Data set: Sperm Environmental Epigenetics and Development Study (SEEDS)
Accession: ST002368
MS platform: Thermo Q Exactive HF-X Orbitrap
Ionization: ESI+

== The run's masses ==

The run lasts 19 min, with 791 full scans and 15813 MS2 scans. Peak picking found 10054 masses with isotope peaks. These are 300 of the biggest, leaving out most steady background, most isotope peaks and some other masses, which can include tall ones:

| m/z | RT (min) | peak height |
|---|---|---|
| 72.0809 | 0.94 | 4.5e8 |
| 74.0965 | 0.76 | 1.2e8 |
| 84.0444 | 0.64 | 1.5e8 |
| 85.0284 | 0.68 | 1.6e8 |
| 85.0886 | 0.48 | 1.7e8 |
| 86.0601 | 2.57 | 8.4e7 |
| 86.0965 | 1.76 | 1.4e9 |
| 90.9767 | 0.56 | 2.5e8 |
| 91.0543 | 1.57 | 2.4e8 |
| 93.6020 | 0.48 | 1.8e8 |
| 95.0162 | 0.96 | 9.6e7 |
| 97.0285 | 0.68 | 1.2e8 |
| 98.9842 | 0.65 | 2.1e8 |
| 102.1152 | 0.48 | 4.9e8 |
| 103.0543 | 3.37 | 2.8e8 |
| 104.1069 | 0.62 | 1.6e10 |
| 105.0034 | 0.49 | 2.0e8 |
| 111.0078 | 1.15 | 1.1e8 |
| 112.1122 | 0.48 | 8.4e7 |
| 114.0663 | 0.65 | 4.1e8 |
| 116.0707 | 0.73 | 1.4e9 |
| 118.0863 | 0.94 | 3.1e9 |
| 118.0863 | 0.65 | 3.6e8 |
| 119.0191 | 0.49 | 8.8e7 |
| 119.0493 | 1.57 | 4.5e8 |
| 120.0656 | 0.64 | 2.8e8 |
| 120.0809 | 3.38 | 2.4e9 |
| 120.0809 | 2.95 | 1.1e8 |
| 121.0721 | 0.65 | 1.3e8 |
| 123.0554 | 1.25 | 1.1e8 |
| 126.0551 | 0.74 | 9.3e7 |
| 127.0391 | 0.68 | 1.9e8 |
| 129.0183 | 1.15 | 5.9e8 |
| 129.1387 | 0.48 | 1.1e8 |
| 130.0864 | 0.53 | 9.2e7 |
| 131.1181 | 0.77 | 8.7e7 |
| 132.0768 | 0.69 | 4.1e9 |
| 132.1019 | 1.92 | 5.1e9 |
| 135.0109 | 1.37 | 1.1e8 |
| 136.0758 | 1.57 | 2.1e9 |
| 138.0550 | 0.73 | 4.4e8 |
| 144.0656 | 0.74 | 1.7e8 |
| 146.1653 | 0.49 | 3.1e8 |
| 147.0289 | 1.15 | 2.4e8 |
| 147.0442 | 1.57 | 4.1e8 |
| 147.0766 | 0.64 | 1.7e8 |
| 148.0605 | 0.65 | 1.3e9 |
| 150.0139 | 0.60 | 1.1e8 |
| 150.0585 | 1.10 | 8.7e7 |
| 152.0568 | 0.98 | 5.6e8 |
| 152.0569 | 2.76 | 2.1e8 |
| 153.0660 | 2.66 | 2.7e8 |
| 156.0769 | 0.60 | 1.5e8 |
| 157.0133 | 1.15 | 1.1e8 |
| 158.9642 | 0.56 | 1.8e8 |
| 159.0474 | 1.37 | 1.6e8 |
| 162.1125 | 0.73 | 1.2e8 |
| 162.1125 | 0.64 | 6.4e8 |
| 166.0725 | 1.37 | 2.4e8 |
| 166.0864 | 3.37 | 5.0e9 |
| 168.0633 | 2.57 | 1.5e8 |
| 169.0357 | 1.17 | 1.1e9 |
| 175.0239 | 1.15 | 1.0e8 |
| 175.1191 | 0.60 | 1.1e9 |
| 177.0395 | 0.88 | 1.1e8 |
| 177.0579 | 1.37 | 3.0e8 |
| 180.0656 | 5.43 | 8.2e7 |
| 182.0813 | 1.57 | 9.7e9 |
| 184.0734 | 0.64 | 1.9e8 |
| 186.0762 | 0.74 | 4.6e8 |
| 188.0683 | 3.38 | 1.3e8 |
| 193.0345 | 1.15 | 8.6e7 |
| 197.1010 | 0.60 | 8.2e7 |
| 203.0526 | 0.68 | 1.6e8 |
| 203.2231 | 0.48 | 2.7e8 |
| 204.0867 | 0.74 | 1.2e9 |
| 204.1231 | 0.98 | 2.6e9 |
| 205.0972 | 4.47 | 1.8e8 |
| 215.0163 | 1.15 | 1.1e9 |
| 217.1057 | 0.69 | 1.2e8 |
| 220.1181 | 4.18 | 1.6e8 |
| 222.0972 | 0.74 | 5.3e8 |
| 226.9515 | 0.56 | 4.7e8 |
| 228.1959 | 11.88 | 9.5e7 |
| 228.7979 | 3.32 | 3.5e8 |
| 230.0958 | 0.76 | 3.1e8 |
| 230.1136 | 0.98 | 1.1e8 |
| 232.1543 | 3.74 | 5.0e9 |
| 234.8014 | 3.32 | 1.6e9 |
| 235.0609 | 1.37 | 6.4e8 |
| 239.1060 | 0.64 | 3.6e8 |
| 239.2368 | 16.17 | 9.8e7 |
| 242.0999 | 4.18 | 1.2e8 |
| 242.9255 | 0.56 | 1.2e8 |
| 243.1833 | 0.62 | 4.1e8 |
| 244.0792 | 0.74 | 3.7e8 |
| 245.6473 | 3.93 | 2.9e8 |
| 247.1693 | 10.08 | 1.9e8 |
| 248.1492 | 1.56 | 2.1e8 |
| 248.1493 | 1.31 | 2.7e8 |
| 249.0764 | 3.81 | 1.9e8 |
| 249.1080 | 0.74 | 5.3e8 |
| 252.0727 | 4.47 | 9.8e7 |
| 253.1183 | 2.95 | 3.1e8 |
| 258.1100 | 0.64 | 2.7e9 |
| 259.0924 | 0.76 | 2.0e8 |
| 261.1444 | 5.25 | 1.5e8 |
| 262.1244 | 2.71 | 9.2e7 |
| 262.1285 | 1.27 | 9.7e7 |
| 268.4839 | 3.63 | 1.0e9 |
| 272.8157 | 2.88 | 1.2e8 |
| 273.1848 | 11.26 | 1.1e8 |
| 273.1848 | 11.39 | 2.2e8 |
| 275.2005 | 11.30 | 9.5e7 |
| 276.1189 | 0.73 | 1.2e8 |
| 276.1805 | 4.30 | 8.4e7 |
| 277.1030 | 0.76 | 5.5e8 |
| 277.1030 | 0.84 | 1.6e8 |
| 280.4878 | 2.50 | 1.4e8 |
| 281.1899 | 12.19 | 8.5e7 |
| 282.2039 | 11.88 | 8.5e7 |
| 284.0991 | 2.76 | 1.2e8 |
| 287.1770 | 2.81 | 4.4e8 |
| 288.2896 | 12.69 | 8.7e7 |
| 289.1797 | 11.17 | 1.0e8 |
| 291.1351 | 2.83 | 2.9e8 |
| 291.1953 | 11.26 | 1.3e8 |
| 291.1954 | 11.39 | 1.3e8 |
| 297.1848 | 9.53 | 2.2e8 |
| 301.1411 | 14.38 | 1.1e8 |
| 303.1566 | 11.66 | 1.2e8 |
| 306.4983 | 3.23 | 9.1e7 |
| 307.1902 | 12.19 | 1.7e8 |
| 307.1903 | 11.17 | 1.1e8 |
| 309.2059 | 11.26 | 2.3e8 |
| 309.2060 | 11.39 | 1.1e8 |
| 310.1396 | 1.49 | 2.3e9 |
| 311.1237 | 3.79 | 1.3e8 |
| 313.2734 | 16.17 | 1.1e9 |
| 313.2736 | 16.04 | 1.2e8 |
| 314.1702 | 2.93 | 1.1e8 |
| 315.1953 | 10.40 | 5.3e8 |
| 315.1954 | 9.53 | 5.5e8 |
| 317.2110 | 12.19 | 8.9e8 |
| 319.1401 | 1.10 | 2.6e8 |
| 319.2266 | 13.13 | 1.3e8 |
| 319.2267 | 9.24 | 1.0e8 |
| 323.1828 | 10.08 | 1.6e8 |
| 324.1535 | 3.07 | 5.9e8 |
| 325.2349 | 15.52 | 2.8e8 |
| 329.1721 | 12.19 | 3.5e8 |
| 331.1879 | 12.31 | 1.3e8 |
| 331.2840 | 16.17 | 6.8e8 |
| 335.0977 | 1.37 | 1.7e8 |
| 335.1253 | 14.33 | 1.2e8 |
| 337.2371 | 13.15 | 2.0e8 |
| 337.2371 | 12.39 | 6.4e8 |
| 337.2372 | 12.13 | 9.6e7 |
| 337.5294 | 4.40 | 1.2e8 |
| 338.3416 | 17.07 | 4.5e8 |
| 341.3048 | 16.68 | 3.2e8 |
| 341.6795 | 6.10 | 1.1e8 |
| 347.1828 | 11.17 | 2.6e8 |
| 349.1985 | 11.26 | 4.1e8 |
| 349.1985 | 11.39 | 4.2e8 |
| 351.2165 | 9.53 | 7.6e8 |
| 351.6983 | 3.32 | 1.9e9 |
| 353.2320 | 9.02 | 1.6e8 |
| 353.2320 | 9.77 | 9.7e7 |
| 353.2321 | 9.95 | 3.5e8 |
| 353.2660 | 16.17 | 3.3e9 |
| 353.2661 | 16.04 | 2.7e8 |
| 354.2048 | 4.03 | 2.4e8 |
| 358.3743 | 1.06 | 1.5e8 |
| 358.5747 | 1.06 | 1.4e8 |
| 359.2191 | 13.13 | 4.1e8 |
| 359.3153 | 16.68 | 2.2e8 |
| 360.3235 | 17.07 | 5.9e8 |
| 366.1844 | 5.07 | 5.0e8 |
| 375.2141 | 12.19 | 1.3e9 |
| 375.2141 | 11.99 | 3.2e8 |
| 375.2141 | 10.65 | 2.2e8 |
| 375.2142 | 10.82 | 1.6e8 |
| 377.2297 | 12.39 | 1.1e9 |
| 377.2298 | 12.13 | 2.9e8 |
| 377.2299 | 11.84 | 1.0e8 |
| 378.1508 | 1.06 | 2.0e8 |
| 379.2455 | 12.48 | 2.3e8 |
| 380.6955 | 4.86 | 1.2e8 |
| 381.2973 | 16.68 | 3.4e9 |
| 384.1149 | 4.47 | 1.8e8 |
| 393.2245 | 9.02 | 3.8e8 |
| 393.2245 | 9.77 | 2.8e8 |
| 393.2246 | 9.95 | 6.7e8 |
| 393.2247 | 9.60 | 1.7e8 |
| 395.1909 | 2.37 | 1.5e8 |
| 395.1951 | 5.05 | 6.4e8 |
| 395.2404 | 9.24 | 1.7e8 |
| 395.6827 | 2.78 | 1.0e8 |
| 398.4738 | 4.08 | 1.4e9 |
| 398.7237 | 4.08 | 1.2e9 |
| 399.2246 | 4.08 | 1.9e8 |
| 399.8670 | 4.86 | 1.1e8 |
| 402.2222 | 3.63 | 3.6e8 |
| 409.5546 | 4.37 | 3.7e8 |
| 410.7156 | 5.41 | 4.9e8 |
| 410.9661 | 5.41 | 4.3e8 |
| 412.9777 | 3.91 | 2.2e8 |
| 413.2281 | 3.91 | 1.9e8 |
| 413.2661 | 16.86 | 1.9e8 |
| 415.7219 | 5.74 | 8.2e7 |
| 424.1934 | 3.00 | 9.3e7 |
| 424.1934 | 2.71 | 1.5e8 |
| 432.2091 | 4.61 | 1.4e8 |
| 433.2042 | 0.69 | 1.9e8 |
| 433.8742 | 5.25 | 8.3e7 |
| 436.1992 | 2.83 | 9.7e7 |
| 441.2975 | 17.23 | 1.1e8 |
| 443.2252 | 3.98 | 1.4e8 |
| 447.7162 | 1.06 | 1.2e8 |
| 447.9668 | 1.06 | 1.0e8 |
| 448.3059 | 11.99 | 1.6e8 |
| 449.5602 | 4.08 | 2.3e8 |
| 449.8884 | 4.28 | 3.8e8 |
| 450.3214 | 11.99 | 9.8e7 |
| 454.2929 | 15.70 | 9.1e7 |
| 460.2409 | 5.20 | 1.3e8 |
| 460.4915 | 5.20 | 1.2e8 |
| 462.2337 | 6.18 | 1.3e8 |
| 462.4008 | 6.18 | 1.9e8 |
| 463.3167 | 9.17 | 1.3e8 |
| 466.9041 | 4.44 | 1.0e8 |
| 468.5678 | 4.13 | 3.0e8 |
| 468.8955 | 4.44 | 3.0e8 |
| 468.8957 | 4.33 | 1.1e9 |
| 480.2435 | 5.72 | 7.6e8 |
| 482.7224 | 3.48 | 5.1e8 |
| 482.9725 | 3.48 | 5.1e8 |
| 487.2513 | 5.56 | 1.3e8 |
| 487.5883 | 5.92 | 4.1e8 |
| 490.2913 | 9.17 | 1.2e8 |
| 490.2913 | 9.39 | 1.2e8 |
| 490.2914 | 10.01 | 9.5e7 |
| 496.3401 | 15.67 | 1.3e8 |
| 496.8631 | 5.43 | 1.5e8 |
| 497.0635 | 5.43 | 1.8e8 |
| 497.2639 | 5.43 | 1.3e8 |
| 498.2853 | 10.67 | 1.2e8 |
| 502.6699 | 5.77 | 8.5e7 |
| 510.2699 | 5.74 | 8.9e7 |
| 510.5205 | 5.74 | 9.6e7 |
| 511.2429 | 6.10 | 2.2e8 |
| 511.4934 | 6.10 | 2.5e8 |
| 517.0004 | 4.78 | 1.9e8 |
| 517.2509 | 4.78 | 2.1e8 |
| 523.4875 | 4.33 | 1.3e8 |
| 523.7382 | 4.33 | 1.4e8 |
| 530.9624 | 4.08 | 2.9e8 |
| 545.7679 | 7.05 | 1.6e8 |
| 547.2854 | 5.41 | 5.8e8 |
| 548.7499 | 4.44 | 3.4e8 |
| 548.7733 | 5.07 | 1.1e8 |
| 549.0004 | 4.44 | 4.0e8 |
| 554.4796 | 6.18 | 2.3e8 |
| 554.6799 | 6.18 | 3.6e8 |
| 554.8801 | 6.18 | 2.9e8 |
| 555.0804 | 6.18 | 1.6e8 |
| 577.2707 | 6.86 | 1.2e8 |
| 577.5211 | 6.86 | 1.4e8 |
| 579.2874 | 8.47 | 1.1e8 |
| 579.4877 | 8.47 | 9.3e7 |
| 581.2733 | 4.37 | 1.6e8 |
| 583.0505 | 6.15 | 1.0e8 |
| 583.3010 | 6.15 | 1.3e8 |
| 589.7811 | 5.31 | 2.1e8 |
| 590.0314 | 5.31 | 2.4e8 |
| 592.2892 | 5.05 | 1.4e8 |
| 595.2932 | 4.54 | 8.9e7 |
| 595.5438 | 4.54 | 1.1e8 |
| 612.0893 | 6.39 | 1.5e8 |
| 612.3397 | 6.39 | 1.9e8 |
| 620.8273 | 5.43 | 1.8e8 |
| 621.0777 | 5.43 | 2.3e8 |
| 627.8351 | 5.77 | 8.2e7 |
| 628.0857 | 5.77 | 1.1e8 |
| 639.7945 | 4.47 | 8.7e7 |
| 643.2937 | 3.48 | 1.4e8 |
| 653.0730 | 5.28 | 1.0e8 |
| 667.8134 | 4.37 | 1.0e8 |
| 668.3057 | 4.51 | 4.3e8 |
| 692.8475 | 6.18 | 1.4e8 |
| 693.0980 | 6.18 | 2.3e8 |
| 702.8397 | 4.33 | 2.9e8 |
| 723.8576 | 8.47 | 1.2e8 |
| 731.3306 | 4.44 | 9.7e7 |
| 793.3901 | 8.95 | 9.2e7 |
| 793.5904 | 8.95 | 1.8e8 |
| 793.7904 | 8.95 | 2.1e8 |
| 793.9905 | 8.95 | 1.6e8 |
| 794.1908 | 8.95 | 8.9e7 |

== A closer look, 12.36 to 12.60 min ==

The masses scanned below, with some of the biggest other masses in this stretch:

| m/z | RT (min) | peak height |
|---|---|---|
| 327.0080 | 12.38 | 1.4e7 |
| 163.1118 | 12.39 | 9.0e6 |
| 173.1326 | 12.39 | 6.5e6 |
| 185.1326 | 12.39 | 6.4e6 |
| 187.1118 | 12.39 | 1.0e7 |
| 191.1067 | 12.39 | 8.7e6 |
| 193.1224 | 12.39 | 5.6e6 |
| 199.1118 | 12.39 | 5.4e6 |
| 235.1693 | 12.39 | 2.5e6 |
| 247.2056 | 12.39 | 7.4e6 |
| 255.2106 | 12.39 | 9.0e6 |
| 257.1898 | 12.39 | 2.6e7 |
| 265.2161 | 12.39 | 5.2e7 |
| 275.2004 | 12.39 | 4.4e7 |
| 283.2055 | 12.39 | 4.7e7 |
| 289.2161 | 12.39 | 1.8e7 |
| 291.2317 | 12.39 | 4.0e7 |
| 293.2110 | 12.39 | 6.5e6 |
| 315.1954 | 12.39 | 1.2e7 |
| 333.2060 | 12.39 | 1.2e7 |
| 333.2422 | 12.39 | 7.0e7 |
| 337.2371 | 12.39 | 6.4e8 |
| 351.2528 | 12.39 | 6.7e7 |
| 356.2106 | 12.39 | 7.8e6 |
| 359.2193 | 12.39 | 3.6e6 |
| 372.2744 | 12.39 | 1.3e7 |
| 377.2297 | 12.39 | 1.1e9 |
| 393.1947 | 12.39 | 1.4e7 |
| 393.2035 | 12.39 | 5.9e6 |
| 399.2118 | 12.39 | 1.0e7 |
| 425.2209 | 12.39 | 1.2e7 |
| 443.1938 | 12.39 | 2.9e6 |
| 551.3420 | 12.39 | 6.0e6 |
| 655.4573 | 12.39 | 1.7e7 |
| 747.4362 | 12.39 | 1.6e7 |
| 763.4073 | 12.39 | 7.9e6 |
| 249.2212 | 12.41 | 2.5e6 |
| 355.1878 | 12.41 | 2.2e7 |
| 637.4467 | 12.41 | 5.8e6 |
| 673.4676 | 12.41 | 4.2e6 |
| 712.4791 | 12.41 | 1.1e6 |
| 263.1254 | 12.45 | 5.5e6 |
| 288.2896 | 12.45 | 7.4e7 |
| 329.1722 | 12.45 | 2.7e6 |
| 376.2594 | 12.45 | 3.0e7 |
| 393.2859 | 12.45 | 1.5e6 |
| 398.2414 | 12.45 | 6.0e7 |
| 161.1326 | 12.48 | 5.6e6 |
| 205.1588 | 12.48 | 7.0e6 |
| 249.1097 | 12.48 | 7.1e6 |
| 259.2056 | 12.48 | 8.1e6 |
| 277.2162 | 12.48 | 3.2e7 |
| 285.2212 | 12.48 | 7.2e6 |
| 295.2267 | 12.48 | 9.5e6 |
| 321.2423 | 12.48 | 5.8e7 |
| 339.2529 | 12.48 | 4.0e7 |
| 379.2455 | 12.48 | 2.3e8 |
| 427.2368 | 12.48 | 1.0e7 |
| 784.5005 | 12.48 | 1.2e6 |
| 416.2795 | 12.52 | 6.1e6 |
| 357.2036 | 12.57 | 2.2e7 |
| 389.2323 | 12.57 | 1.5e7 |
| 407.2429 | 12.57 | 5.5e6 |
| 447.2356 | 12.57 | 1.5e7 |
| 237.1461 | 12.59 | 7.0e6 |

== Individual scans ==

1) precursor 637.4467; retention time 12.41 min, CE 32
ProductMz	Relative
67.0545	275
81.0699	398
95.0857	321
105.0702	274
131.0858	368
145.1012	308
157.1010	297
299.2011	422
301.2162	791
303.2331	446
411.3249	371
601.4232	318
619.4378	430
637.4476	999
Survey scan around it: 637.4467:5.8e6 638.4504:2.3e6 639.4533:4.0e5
Best ion formula, uncertain: C40H61O6+. This ion alone may not settle the call. Confidence 0.79.

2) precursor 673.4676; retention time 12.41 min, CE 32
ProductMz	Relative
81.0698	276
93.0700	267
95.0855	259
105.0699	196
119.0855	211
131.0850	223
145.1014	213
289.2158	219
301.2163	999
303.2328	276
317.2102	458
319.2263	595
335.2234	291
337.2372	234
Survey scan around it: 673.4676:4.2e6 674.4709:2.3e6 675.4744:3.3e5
Peaks explained: 319.2263 C20H31O3+, 301.2163 C20H29O2+, 81.0698 C6H9+. Best ion formula, uncertain: C40H65O8+. Confidence 0.63.

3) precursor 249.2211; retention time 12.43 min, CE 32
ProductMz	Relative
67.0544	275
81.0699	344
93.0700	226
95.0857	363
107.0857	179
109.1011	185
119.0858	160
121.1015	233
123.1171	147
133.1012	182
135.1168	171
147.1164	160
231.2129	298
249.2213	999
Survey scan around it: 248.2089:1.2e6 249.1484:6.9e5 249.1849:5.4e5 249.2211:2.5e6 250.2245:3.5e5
C17H29O+; most likely C17H28O as [M+H]+. No structure assigned. A better scan would help confirm this. Confidence 0.78.

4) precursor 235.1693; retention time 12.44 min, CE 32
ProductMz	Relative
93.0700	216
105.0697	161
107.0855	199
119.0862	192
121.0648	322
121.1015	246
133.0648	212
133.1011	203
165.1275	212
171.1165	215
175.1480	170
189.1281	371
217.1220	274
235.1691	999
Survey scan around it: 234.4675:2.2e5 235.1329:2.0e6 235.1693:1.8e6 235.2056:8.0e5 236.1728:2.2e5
Composition C15H23O2+; not identified further. Confidence 1.00.

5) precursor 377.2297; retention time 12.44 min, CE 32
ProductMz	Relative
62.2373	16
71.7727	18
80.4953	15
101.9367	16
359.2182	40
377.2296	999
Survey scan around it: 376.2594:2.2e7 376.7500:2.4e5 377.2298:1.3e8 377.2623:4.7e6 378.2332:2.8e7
Composition C20H34NaO5+; not identified further. A better scan would help confirm this.

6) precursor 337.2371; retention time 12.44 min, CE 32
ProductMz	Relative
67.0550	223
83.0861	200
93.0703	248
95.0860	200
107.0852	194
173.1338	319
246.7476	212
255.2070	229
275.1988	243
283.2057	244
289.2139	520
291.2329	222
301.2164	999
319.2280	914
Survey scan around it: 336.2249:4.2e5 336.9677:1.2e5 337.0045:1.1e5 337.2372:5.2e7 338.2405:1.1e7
Peaks explained: 319.2280 C20H31O3+, 301.2164 C20H29O2+, 93.0703 C7H9+. Composition C20H33O4+; not identified further. Confidence 1.00.
Candidates, with the chance of each:
alprostadil, CCCCCC(O)C=CC1C(O)CC(=O)C1CCCCCCC(=O)O as [M+H-H2O]+ (0.14)
PGB1, CCCCCC(O)C=CC1=C(CCCCCCC(=O)O)C(=O)CC1 as [M+H]+ (0.07)
something else (0.79)

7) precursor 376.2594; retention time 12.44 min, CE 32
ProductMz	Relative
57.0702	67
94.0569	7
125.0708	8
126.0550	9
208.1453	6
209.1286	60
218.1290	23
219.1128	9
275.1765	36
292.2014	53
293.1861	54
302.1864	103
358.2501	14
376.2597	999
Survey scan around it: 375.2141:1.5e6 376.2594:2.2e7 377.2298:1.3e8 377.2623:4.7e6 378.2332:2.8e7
Assigned ions: 302.1864 C17H24N3O2+, 57.0702 C4H9+. Composition C21H34N3O3+; not identified further. Confidence 0.97.

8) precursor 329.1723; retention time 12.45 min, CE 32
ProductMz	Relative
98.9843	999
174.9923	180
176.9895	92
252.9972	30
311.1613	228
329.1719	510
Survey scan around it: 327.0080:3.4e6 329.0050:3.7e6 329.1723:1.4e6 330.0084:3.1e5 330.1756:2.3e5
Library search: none. Ranked ion formulas (unconfirmed): C13H30O7P+ 0.68; C18H26NaO4+ 0.13. The first would be C13H29O7P as [M+H]+. Assuming C13H30O7P+: fragments: 311.1613 C13H28O6P+, 98.9843 H4O4P+. The spectrum may be mixed.

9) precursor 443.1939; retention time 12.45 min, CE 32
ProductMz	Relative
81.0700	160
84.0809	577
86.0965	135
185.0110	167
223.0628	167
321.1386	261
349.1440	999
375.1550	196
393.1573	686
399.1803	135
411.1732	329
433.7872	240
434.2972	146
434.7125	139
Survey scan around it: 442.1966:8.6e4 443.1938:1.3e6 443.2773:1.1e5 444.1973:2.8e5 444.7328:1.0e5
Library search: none. No formula scored well. Low-mass fragments fit 86.0965 C5H12N+, 84.0809 C5H10N+, 81.0700 C6H9+. Commonly read as 84.0809 (lysine or pipecolate immonium), though other structures fit.

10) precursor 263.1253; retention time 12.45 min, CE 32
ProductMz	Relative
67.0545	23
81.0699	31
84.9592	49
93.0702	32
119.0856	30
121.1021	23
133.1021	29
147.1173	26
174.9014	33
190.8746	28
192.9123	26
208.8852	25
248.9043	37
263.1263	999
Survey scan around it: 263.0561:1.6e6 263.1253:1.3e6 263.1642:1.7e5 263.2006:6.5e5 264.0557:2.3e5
Likely inorganic or metal-containing ion. A better scan would help confirm this. Confidence 0.78. The spectrum may be mixed.

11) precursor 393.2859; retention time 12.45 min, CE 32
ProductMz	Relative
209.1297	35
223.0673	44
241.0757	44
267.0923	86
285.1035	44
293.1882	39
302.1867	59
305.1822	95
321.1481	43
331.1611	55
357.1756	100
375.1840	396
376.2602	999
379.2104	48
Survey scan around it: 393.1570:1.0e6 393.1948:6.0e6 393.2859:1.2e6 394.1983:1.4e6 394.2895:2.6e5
Elutes with scan 7, and the two masses fit one molecule, C21H33N3O3, as [M+H]+ there and [M+NH4]+ here. Tentatively CC(C)(C)C(=O)Nc1cc(NC(=O)C(C)(C)C)cc(NC(=O)C(C)(C)C)c1 (C21H33N3O3, [M+NH4]+). Confidence 0.61. Class: Benzene and substituted derivatives. A better scan would help confirm this. The spectrum may be mixed.
Candidates for C21H33N3O3 [M+NH4]+, with the chance of each:
CC(C)(C)C(=O)Nc1cc(NC(=O)C(C)(C)C)cc(NC(=O)C(C)(C)C)c1 (0.61)
N-[3,5-bis(2-methylbutanoylamino)phenyl]-2-methylbutanamide, CCC(C)C(=O)Nc1cc(NC(=O)C(C)CC)cc(NC(=O)C(C)CC)c1 (0.04)
something else (0.35)

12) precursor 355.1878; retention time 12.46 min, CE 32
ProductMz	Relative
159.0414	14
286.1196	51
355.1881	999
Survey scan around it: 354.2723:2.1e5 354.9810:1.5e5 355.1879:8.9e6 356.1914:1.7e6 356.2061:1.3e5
Best ion formula, uncertain: C20H28NaO4+. A better scan would help confirm this.

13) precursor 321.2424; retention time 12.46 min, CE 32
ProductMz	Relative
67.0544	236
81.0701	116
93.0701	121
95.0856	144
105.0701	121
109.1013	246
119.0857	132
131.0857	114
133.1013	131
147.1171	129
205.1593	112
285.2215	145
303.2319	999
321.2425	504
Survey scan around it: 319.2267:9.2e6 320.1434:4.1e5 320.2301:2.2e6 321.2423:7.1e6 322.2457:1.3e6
Fragment formulas: 303.2319 C20H31O2+, 285.2215 C20H29O+, 109.1013 C8H13+, 67.0544 C5H7+. Composition C20H33O3+; not identified further. Confidence 1.00.

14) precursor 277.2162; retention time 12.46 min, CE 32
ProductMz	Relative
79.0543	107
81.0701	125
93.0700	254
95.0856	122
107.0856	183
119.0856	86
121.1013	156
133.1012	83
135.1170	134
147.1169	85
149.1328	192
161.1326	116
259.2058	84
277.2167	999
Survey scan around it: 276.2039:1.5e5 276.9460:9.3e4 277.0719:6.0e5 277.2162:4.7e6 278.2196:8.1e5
Fragment formulas: 149.1328 C11H17+, 121.1013 C9H13+, 107.0856 C8H11+, 93.0700 C7H9+. Composition C18H29O2+; not identified further. Confidence 1.00.

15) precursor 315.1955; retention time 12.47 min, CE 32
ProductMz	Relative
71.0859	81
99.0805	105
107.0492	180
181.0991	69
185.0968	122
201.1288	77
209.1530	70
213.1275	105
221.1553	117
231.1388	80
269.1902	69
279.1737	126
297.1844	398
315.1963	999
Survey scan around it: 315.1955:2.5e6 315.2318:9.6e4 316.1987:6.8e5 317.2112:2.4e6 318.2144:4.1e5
Peaks explained: 297.1844 C20H25O2+, 107.0492 C7H7O+. Composition C20H27O3+; not identified further. Confidence 1.00.

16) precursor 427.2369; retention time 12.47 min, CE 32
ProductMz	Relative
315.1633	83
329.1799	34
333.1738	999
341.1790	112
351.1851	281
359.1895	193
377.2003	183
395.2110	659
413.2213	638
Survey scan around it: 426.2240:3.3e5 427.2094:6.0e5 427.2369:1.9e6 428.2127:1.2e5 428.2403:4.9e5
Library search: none. Ranked ion formulas (unconfirmed): C19H41O6P2+ 0.60; C20H35N4O4S+ 0.16. The first would be C19H40O6P2 as [M+H]+. Assuming C19H41O6P2+: fragments: 413.2213 C18H39O6P2+, 395.2110 C18H37O5P2+, 351.1851 C16H33O4P2+, 333.1738 C16H31O3P2+. Neutral losses: CH4O to 395.2110.

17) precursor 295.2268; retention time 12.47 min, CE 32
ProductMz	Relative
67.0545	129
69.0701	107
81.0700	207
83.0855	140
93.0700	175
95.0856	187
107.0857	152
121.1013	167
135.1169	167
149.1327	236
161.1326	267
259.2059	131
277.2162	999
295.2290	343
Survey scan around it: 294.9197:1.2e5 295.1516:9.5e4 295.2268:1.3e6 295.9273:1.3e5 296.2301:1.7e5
Fragments: 277.2162 C18H29O2+, 161.1326 C12H17+, 149.1327 C11H17+, 81.0700 C6H9+. Composition C18H31O3+; not identified further. Confidence 1.00.

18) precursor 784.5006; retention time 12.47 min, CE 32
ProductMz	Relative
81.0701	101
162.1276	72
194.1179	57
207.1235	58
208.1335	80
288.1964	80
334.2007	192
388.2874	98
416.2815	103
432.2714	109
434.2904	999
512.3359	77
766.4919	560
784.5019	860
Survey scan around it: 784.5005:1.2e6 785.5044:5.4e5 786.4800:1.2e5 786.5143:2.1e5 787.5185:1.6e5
Best ion formula, uncertain: C45H70NO10+. A better scan would help confirm this. Confidence 0.80.

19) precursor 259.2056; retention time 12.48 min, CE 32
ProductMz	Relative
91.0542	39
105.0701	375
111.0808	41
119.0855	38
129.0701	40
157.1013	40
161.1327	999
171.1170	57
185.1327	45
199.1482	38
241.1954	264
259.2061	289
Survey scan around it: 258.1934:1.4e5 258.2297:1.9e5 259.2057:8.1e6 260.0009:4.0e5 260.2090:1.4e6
Comes out with scan 14, which has this ion among its fragments, so it may be a piece formed before the scan. Without that clue: Fragment formulas: 241.1954 C18H25+, 171.1170 C13H15+, 161.1327 C12H17+, 105.0701 C8H9+. Composition C18H27O+; not identified further. Confidence 0.99.

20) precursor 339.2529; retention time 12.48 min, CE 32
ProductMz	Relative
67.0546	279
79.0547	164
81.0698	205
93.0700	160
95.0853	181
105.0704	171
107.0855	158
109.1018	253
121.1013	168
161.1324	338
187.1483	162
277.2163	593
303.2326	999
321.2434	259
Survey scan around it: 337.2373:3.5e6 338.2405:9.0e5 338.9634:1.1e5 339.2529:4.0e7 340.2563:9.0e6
Assigned ions: 303.2326 C20H31O2+, 277.2163 C18H29O2+. Composition C20H35O4+; not identified further. Confidence 1.00.

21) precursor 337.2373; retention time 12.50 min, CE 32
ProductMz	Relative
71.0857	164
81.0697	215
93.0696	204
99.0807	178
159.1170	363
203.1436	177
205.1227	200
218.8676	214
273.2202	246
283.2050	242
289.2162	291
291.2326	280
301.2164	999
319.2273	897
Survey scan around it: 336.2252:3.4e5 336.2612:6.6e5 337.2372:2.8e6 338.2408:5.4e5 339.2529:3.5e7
Composition C20H33O4+; not identified further. Confidence 1.00.

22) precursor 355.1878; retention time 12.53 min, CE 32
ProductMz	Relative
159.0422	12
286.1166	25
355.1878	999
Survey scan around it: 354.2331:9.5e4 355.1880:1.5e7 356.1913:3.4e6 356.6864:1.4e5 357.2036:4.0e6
Best ion formula, uncertain: C20H28NaO4+.

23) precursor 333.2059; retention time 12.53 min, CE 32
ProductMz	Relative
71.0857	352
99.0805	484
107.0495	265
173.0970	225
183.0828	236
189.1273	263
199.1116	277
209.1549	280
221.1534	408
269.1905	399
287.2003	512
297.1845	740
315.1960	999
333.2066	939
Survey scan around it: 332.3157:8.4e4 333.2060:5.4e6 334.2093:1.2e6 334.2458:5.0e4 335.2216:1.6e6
Fragment formulas: 315.1960 C20H27O3+, 297.1845 C20H25O2+. Composition C20H29O4+; not identified further. Confidence 1.00.
Candidates, with the chance of each:
CCCCCC(=O)C=CC1C=CC(=O)C1CC=CCCCC(=O)O as [M+H]+ (0.27)
CCCCCC(=O)CCC1=C(CC=CC(O)CCC(=O)O)C(=O)CC1 as [M+H-H2O]+ (in silico) (0.04)
something else (0.69)

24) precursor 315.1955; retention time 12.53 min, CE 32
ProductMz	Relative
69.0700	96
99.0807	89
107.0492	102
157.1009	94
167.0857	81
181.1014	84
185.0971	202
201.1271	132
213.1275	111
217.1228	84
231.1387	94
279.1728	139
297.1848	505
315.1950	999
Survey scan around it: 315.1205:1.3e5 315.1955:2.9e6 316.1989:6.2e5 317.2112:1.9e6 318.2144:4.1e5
Assigned ions: 297.1848 C20H25O2+, 213.1275 C15H17O+, 201.1271 C14H17O+, 185.0971 C13H13O+. Composition C20H27O3+; not identified further. Confidence 1.00.
Candidates for C20H28O4 [M+H-H2O]+, with the chance of each:
PGB3 (LMFA03010141), CCC=CCC(O)C=CC1=C(CC=CCCCC(=O)O)C(=O)CC1 (0.15)
something else (0.85)

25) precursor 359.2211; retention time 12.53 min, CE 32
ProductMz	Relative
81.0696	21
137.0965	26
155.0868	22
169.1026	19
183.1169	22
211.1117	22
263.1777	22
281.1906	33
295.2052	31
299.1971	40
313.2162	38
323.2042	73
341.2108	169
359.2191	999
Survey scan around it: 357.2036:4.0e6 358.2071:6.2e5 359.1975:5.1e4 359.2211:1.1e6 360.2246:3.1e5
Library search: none. No formula scored well. Neutral losses: H2O to 341.2108, CH2O2 to 313.2162, CH2O2 + H2O to 295.2052. Low-mass fragments fit 137.0965 C9H13O+, 81.0696 C6H9+.

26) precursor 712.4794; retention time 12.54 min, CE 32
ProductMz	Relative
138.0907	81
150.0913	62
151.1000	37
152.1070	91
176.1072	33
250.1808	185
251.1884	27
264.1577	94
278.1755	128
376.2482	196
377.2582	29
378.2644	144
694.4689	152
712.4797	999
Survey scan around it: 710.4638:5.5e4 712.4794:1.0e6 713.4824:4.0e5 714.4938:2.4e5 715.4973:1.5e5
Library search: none. No formula scored well. Neutral losses: H2O to 694.4689. Low-mass fragments fit 152.1070 C9H14NO+, 150.0913 C9H12NO+.

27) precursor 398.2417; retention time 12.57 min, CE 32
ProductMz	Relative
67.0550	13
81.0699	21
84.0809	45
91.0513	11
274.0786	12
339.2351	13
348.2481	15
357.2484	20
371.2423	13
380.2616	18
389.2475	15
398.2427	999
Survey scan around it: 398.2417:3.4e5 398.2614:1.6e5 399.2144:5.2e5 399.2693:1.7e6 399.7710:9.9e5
Comes out with scan 11, and the two masses fit one molecule, C21H33N3O3, as [M+NH4]+ there and [M+Na]+ here. That would make the ion C21H33N3NaO3+.

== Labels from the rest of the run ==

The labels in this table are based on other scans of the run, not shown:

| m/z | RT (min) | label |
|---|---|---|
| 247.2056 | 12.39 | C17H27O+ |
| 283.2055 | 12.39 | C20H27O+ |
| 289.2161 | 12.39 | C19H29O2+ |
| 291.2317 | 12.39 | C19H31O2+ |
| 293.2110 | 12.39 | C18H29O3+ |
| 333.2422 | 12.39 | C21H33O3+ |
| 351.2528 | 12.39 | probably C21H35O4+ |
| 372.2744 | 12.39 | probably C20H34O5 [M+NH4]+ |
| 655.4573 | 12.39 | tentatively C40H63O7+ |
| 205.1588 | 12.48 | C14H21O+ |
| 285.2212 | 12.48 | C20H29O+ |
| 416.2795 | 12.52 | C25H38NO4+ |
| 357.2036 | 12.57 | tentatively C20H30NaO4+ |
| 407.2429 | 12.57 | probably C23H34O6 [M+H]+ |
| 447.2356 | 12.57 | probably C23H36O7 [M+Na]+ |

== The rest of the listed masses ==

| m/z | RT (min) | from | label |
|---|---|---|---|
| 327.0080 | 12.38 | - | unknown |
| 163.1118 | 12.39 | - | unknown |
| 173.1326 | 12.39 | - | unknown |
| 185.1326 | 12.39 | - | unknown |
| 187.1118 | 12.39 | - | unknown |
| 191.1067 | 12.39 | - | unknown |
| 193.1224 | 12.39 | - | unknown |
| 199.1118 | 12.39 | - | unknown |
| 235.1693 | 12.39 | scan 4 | C15H23O2+ |
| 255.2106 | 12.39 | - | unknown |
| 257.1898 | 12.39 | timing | probably [M+H-2H2O]+ of the molecule that gives 293.2110 (C18H28O3) |
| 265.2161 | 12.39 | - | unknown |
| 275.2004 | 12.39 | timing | probably [M+H-H2O]+ of the molecule that gives 293.2110 (C18H28O3) |
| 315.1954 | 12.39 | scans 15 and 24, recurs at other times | C20H27O3+ (perhaps background, or a peak's tail) |
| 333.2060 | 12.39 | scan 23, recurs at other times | C20H29O4+ (perhaps background, or a peak's tail) |
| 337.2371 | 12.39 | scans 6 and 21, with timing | probably [M+H-H2O]+ of the molecule that gives 372.2744 (C20H34O5) |
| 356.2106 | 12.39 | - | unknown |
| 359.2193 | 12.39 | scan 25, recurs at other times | unknown (perhaps background, or a peak's tail) |
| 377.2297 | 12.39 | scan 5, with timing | probably [M+Na]+ of the molecule that gives 372.2744 (C20H34O5) |
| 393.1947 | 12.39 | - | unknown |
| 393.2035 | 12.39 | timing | probably [M+K]+ of the molecule that gives 372.2744 (C20H34O5) |
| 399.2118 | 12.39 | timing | probably [M+2Na-H]+ of the molecule that gives 372.2744 (C20H34O5) |
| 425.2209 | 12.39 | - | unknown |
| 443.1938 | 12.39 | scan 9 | unknown |
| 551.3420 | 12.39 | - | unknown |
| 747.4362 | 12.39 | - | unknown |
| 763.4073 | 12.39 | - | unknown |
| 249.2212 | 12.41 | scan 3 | probably C17H28O [M+H]+ |
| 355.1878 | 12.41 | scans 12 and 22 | tentatively C20H28NaO4+ |
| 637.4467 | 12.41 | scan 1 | tentatively C40H61O6+ |
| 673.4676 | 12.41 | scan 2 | tentatively C40H65O8+ |
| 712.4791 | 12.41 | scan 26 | unknown |
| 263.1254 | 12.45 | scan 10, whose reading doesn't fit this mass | unknown |
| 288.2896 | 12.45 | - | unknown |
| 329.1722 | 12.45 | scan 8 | unknown |
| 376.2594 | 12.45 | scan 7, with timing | probably [M+H]+ of the molecule that gives 393.2859 (C21H33N3O3), usually a lab contaminant |
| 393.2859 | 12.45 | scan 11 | tentatively CC(C)(C)C(=O)Nc1cc(NC(=O)C(C)(C)C)cc(NC(=O)C(C)(C)C)c1, C21H33N3O3 [M+NH4]+ (the spectrum may be mixed), usually a lab contaminant |
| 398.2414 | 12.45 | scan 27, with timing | probably [M+Na]+ of the molecule that gives 393.2859 (C21H33N3O3), usually a lab contaminant |
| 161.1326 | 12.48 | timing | probably an in-source fragment of the molecule that gives 339.2529 (C20H35O4+) |
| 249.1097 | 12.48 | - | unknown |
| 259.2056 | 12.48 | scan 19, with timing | probably [M+H-2H2O]+ of the molecule that gives 295.2267 (C18H30O3) |
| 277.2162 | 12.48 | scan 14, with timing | C18H29O2+, probably an in-source fragment of the molecule that gives 339.2529 (C20H35O4+) |
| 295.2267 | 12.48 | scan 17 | C18H31O3+, which with 259.2056 fits [M+H]+ of C18H30O3 |
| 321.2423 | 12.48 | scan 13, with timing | C20H33O3+, probably an in-source fragment of the molecule that gives 339.2529 (C20H35O4+) |
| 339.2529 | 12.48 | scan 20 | C20H35O4+ |
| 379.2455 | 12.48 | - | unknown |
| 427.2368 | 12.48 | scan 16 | unknown |
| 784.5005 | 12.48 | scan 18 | tentatively C45H70NO10+ |
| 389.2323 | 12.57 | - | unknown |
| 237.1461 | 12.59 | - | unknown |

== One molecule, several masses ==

- At 12.39 min, 5 masses probably come from one molecule, C20H34O5: 372.2744 [M+NH4]+, 377.2297 [M+Na]+, 393.2035 [M+K]+, 337.2371 [M+H-H2O]+ and 399.2118 [M+2Na-H]+.
- At 12.39 min, 3 masses probably come from one molecule, C18H28O3: 293.2110 [M+H]+, 275.2004 [M+H-H2O]+ and 257.1898 [M+H-2H2O]+.
- At 12.45 min, 3 masses probably come from one molecule, tentatively CC(C)(C)C(=O)Nc1cc(NC(=O)C(C)(C)C)cc(NC(=O)C(C)(C)C)c1 (C21H33N3O3), usually a lab contaminant: 393.2859 [M+NH4]+, 376.2594 [M+H]+ and 398.2414 [M+Na]+.
- At 12.48 min, 2 masses probably come from one molecule, C18H30O3: 295.2267 [M+H]+ and 259.2056 [M+H-2H2O]+.